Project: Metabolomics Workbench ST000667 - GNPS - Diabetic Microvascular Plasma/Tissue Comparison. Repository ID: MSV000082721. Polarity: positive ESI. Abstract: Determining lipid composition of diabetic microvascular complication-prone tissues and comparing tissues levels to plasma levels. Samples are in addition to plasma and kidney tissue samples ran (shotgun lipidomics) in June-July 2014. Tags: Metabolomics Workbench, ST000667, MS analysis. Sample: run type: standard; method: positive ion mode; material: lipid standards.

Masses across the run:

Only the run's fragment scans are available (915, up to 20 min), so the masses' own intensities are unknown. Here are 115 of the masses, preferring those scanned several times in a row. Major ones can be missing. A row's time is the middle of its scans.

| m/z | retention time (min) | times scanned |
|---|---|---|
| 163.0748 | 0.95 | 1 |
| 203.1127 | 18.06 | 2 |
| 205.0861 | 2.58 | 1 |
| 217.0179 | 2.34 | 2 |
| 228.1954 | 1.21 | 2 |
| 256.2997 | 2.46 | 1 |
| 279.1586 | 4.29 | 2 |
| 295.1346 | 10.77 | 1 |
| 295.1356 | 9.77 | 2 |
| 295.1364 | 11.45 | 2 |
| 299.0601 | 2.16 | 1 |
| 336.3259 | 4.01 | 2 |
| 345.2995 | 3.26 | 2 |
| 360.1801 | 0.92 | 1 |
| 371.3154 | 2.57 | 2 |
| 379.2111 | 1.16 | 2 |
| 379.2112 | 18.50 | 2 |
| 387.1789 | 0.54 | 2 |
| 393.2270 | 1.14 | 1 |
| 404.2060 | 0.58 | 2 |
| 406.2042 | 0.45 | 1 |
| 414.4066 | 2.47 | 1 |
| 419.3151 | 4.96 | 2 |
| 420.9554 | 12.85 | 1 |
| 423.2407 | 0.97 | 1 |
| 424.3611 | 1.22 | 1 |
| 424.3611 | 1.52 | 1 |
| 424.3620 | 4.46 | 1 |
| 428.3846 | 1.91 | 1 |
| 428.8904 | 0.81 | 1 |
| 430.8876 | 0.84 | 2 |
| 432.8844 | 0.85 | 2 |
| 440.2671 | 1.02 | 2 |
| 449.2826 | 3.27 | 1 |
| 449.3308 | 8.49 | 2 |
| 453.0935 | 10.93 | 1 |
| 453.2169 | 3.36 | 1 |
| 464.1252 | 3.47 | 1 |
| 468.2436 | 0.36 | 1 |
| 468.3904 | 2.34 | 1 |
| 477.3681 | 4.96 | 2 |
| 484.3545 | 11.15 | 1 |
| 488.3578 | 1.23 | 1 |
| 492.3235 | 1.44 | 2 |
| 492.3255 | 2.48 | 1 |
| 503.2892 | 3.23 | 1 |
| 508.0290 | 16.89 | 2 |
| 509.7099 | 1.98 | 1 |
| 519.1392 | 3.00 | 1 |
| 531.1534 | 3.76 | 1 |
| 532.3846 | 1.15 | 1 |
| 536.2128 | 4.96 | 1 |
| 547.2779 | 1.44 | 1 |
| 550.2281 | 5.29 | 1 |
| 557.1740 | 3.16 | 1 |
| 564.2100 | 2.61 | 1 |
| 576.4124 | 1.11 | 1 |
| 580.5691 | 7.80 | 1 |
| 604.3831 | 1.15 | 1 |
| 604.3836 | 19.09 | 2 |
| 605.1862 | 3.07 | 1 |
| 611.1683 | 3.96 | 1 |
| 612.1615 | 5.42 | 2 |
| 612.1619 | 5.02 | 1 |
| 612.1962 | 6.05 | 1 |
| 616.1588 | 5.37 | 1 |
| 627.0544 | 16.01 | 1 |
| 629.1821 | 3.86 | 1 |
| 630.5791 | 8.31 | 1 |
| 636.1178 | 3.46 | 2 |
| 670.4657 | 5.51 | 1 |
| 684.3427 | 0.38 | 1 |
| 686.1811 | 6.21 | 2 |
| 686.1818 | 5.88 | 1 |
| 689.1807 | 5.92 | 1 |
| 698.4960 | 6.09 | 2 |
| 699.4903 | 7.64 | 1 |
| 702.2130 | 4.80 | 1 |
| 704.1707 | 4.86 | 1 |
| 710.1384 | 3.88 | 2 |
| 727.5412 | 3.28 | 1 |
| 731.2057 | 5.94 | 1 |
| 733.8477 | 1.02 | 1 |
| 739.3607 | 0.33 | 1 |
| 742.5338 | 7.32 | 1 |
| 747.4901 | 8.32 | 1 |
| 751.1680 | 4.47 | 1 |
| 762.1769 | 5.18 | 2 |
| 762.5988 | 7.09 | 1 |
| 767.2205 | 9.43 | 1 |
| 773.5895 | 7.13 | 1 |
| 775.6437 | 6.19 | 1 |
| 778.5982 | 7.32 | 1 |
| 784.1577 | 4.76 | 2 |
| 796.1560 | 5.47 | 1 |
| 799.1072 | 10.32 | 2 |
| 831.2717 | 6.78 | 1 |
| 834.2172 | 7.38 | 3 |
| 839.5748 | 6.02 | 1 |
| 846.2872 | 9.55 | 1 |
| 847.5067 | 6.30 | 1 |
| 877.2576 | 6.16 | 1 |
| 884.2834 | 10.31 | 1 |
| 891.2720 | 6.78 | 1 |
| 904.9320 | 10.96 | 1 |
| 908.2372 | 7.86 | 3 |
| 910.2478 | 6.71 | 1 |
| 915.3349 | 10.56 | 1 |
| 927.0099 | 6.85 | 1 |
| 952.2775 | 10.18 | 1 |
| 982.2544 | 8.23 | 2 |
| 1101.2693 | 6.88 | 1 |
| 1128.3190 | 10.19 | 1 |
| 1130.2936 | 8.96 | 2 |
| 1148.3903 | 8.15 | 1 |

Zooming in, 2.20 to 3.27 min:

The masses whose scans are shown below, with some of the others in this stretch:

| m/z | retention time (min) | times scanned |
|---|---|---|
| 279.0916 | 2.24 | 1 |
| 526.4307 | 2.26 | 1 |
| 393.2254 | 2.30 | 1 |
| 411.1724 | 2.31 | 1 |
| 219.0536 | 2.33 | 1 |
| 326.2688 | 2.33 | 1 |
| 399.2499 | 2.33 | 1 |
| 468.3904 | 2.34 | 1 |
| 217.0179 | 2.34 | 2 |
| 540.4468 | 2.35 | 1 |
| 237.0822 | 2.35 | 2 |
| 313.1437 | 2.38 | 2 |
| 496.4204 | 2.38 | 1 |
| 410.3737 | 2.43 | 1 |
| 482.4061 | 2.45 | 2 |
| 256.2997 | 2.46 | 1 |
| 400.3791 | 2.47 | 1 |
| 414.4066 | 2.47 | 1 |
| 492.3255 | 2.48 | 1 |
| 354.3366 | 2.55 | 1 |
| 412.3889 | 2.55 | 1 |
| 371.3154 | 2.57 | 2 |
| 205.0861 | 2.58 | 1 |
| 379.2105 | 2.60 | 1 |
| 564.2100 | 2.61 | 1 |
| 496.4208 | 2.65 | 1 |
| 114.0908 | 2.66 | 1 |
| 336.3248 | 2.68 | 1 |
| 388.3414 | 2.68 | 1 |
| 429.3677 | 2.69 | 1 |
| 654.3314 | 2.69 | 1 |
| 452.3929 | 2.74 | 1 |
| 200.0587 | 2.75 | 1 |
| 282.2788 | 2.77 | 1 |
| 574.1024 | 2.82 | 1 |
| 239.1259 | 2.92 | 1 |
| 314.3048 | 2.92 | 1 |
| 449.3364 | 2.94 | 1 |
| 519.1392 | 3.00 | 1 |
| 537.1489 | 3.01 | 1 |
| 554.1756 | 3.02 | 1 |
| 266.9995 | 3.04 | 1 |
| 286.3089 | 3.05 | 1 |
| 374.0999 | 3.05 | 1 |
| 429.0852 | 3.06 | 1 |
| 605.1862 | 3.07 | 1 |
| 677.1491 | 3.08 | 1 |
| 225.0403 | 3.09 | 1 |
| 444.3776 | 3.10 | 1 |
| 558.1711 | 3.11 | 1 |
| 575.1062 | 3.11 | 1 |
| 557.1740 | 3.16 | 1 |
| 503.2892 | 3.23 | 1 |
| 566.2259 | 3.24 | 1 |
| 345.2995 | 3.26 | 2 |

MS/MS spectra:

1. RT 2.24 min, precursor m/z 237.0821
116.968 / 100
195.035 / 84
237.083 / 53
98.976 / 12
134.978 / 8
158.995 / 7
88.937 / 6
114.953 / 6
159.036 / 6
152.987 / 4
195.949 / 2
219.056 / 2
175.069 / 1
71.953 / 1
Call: Likely inorganic or metal-containing ion.

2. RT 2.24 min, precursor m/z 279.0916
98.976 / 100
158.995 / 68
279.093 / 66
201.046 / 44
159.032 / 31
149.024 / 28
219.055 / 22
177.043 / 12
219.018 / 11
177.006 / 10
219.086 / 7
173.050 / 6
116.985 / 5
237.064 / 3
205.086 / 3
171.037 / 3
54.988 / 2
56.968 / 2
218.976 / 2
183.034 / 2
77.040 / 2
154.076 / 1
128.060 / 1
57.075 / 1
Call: Precursor loses C6H6 to 201.046. The ion is C18H16OP+. Some main peaks are unassigned, so the spectrum may be mixed.

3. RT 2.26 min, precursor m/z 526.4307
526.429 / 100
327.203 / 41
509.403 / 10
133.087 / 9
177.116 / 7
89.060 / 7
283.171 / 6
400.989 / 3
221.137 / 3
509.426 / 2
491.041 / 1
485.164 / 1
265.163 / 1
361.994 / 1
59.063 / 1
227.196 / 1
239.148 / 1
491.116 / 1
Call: Likely formula C27H56O8 ([M+NH4]+, ion C27H60NO8+). Likely class: Organooxygen compounds.

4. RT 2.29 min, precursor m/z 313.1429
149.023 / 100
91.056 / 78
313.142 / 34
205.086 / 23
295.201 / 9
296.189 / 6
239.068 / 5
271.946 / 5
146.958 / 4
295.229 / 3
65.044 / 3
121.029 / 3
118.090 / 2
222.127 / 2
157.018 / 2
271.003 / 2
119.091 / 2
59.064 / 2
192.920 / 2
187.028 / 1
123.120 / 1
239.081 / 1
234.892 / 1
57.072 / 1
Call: Tentatively Benzyl butyl phthalate, CCCCOC(=O)c1ccccc1C(=O)OCc1ccccc1 or a related isomer (C19H20O4, [M+H]+). This scan alone may not settle the call.

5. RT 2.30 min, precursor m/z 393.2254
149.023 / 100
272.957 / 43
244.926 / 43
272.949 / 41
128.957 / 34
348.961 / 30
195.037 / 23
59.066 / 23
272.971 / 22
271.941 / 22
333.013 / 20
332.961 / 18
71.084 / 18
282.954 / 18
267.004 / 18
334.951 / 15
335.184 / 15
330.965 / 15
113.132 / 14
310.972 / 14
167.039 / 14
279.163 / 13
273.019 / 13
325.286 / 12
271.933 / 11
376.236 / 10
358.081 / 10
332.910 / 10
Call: Fragments with one fitting formula: 113.132 C8H17+, 71.084 C5H11+. No confident formula. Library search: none.

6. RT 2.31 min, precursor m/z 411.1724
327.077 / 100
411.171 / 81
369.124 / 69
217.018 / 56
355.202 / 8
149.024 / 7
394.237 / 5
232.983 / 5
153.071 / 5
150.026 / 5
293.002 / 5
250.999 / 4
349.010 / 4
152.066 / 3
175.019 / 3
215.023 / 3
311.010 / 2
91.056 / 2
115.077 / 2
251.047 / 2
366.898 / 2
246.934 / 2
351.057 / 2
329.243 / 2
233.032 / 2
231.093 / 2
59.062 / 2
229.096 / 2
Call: Precursor loses C3H6 to 369.124. Best ion formula, uncertain: C24H28O4P+.
Possible structures for C24H27O4P [M+H]+ (probability):
  Bis(2-isopropylphenyl) phenyl phosphate, CC(C)c1ccccc1OP(=O)(Oc1ccccc1)Oc1ccccc1C(C)C: 18%
  phenyl bis(4-propan-2-ylphenyl) phosphate, CC(C)c1ccc(OP(=O)(Oc2ccccc2)Oc2ccc(C(C)C)cc2)cc1: 4%
  [3,4-di(propan-2-yl)phenyl] diphenyl phosphate, CC(C)c1ccc(OP(=O)(Oc2ccccc2)Oc2ccccc2)cc1C(C)C: 3%
  other: 75%

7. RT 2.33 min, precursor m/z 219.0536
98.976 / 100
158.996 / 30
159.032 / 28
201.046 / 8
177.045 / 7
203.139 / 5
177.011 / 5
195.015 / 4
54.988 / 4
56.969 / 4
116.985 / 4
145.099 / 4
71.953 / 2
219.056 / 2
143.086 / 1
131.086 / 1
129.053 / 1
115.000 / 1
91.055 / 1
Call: Likely metal adduct ion.

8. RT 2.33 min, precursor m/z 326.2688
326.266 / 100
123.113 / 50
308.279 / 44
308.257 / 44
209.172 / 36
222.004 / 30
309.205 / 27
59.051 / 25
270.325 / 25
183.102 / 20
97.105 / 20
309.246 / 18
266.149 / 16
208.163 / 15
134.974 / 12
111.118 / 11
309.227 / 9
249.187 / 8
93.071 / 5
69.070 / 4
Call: Precursor loses H2O to 308.257. Best ion formula, uncertain: C19H36NO3+.

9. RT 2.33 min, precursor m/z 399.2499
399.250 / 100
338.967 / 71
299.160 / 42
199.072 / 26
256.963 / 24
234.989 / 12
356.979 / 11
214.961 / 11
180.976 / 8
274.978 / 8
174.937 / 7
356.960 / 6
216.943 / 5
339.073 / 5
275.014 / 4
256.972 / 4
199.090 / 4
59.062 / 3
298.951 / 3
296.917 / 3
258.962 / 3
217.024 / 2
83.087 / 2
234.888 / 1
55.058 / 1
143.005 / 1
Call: Best ion formula, uncertain: C18H40O7P+.

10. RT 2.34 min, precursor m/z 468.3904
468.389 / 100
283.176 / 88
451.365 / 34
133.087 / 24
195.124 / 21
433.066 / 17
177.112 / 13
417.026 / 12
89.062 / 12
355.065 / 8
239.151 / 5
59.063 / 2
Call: Likely formula C24H50O7 ([M+NH4]+, ion C24H54NO7+). Likely class: Organooxygen compounds.
Possible structures for C24H50O7 [M+NH4]+ (probability):
  Hexaethylene glycol monododecyl ether, CCCCCCCCCCCCOCCOCCOCCOCCOCCOCCO: 45%
  CCCCCCCCCCC(C)OCCOCCOCCOCCOCCOCCO (in silico): 4%
  CCCCCCCC(CCCC)OCCOCCOCCOCCOCCOCCO: 3%
  other: 48%

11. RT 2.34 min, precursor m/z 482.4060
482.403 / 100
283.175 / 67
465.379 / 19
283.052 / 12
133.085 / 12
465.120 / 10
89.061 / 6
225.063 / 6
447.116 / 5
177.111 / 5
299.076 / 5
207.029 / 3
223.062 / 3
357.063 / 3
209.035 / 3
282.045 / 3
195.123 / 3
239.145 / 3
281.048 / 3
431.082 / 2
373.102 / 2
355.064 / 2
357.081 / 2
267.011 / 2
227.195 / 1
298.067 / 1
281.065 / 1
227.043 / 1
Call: Precursor loses NH3 to 465.379. Likely formula C25H52O7 ([M+NH4]+, ion C25H56NO7+). Likely class: Organooxygen compounds.
Possible structures for C25H52O7 [M+NH4]+ (probability):
  CCCCCCCCCCCCCOCCOCCOCCOCCOCCOCCO: 22%
  CCCCCCCCCCCC(C)OCCOCCOCCOCCOCCOCCO (in silico): 10%
  other: 68%

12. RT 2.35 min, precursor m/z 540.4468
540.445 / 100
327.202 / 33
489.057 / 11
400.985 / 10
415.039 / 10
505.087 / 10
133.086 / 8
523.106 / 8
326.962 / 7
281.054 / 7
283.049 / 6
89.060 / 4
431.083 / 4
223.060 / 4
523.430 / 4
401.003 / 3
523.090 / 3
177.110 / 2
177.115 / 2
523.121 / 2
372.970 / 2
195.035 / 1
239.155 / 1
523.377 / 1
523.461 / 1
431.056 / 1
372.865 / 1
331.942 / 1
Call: Best ion formula, uncertain: C28H62NO8+. This scan alone may not settle the call.

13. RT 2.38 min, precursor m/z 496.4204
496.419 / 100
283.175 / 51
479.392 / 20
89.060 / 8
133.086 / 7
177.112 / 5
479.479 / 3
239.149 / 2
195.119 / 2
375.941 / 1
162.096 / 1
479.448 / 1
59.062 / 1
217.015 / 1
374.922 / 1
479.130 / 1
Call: Likely formula C26H54O7 ([M+NH4]+, ion C26H58NO7+). Likely class: Organooxygen compounds.

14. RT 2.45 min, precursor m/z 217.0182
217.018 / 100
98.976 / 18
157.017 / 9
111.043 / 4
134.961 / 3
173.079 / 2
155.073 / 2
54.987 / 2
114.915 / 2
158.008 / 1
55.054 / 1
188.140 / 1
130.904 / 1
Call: Likely metal adduct ion.

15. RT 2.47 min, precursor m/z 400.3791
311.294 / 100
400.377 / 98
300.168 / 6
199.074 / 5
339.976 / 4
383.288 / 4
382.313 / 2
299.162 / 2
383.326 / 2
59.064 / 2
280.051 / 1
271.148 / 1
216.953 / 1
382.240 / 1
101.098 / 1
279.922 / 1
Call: Tentatively 2-hydroxyethyl-dimethyl-(2-octadecanoyloxyethyl)azanium, CCCCCCCCCCCCCCCCCC(=O)OCC[N+](C)(C)CCO or a related isomer (C24H50NO3, [M]+).

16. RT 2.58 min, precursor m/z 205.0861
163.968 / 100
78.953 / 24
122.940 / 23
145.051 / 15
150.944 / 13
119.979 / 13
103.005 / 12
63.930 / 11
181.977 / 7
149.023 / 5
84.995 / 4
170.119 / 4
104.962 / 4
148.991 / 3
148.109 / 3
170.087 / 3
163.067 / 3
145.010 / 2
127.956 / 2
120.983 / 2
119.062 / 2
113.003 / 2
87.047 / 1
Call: Likely inorganic or metal-containing ion.

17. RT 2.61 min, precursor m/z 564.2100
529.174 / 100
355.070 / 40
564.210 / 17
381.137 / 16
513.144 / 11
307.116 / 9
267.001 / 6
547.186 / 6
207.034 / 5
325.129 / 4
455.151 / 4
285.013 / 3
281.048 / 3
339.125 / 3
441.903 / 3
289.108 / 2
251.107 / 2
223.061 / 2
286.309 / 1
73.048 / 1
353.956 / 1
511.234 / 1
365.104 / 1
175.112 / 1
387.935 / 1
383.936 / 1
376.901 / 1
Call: Likely siloxane background ion.

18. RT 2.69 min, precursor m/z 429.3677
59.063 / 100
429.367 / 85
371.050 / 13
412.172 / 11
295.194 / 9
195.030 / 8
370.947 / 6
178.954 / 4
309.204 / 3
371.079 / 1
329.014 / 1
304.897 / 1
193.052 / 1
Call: The ion is C24H49N2O4+. Another ion of the same compound would help confirm this.

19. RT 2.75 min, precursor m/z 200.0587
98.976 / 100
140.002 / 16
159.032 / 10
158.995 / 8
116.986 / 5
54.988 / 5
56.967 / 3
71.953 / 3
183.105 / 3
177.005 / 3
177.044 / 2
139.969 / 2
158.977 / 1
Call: Reads as calcium adduct ion (CaC7H14NO3+).

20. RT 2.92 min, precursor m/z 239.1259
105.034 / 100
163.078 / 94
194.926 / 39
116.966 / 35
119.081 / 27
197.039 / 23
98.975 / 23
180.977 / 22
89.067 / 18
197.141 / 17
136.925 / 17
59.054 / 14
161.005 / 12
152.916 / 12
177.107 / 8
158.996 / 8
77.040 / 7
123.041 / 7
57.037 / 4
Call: Best ion formula, uncertain: C13H19O4+. This scan alone may not settle the call.

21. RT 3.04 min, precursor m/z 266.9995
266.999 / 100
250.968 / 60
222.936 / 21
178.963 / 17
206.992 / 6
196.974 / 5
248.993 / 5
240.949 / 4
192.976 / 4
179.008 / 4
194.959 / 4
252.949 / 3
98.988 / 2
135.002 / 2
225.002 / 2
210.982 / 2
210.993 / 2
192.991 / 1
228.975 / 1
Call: Likely inorganic or metal-containing ion.

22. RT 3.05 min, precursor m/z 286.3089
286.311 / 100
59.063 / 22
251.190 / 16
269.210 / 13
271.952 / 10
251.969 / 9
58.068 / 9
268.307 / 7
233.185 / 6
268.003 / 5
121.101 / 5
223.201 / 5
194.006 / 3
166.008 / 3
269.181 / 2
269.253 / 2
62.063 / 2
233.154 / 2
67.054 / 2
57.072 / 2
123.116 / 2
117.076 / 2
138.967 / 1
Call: Fragments with one fitting formula: 67.054 C5H7+. No confident formula. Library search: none.

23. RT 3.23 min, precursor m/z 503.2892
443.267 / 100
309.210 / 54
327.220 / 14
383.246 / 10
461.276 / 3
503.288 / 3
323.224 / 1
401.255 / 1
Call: Precursor loses C2H4O2 to 443.267. Candidate ion formulas, none certain: C22H49O8P2+, score 0.13; C31H39N2O4+, score 0.11. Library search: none.

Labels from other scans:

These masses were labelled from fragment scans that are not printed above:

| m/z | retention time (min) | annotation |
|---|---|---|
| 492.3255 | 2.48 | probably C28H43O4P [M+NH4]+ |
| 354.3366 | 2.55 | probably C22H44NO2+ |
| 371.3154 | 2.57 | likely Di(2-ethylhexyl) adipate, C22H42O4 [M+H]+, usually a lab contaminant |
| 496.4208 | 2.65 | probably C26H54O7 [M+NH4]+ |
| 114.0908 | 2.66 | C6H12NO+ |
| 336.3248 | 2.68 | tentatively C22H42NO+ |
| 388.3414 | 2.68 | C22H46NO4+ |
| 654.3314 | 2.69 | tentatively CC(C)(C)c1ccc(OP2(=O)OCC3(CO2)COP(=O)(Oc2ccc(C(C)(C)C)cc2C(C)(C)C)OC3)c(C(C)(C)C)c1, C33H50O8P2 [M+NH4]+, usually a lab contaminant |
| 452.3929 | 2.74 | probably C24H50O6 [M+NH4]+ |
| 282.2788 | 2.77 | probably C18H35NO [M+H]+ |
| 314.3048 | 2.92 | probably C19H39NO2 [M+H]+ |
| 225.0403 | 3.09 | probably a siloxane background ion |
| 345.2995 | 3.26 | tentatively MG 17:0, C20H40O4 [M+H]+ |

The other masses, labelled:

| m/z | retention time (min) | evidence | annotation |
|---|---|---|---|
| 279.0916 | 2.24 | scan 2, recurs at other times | probably C18H16OP+ (the spectrum may be mixed) (perhaps background, or a peak's tail) |
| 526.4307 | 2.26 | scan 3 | probably C27H56O8 [M+NH4]+ |
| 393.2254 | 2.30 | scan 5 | no label |
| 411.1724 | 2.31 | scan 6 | tentatively C24H28O4P+ |
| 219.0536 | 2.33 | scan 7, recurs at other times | probably a metal adduct ion (perhaps background, or a peak's tail) |
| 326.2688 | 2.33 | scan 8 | tentatively C19H36NO3+ |
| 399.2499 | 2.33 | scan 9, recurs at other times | tentatively C18H40O7P+ (perhaps background, or a peak's tail) |
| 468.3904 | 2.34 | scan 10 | probably C24H50O7 [M+NH4]+ |
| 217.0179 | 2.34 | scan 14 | probably a metal adduct ion |
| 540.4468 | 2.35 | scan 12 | tentatively C28H62NO8+ |
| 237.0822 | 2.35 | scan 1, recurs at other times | probably an inorganic or metal-containing ion (perhaps background, or a peak's tail) |
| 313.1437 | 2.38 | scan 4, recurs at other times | tentatively Benzyl butyl phthalate or an isomer, C19H20O4 [M+H]+, usually a lab contaminant (perhaps background, or a peak's tail) |
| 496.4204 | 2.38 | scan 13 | probably C26H54O7 [M+NH4]+ |
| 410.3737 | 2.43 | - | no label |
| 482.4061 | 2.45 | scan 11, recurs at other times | probably C25H52O7 [M+NH4]+ (perhaps background, or a peak's tail) |
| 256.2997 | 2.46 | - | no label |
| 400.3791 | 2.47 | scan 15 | tentatively 2-hydroxyethyl-dimethyl-(2-octadecanoyloxyethyl)azanium or an isomer, C24H50NO3 [M]+, usually a lab contaminant |
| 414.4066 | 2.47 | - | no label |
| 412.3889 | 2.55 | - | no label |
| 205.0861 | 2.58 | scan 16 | probably an inorganic or metal-containing ion |
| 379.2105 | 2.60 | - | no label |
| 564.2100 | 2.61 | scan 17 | probably a siloxane background ion |
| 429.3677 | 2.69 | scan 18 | probably C24H49N2O4+ |
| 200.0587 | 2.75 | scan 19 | probably a calcium adduct ion |
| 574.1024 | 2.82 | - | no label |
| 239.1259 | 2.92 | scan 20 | tentatively C13H19O4+ |
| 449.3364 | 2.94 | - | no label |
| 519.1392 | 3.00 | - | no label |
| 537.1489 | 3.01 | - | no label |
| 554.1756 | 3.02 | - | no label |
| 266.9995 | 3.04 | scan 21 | probably an inorganic or metal-containing ion |
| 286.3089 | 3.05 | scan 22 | no label |
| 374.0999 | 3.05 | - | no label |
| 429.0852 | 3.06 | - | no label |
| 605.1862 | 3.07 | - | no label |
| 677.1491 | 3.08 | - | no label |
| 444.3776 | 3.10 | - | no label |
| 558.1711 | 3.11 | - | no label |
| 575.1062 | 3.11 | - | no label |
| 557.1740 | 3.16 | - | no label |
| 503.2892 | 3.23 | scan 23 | no label |
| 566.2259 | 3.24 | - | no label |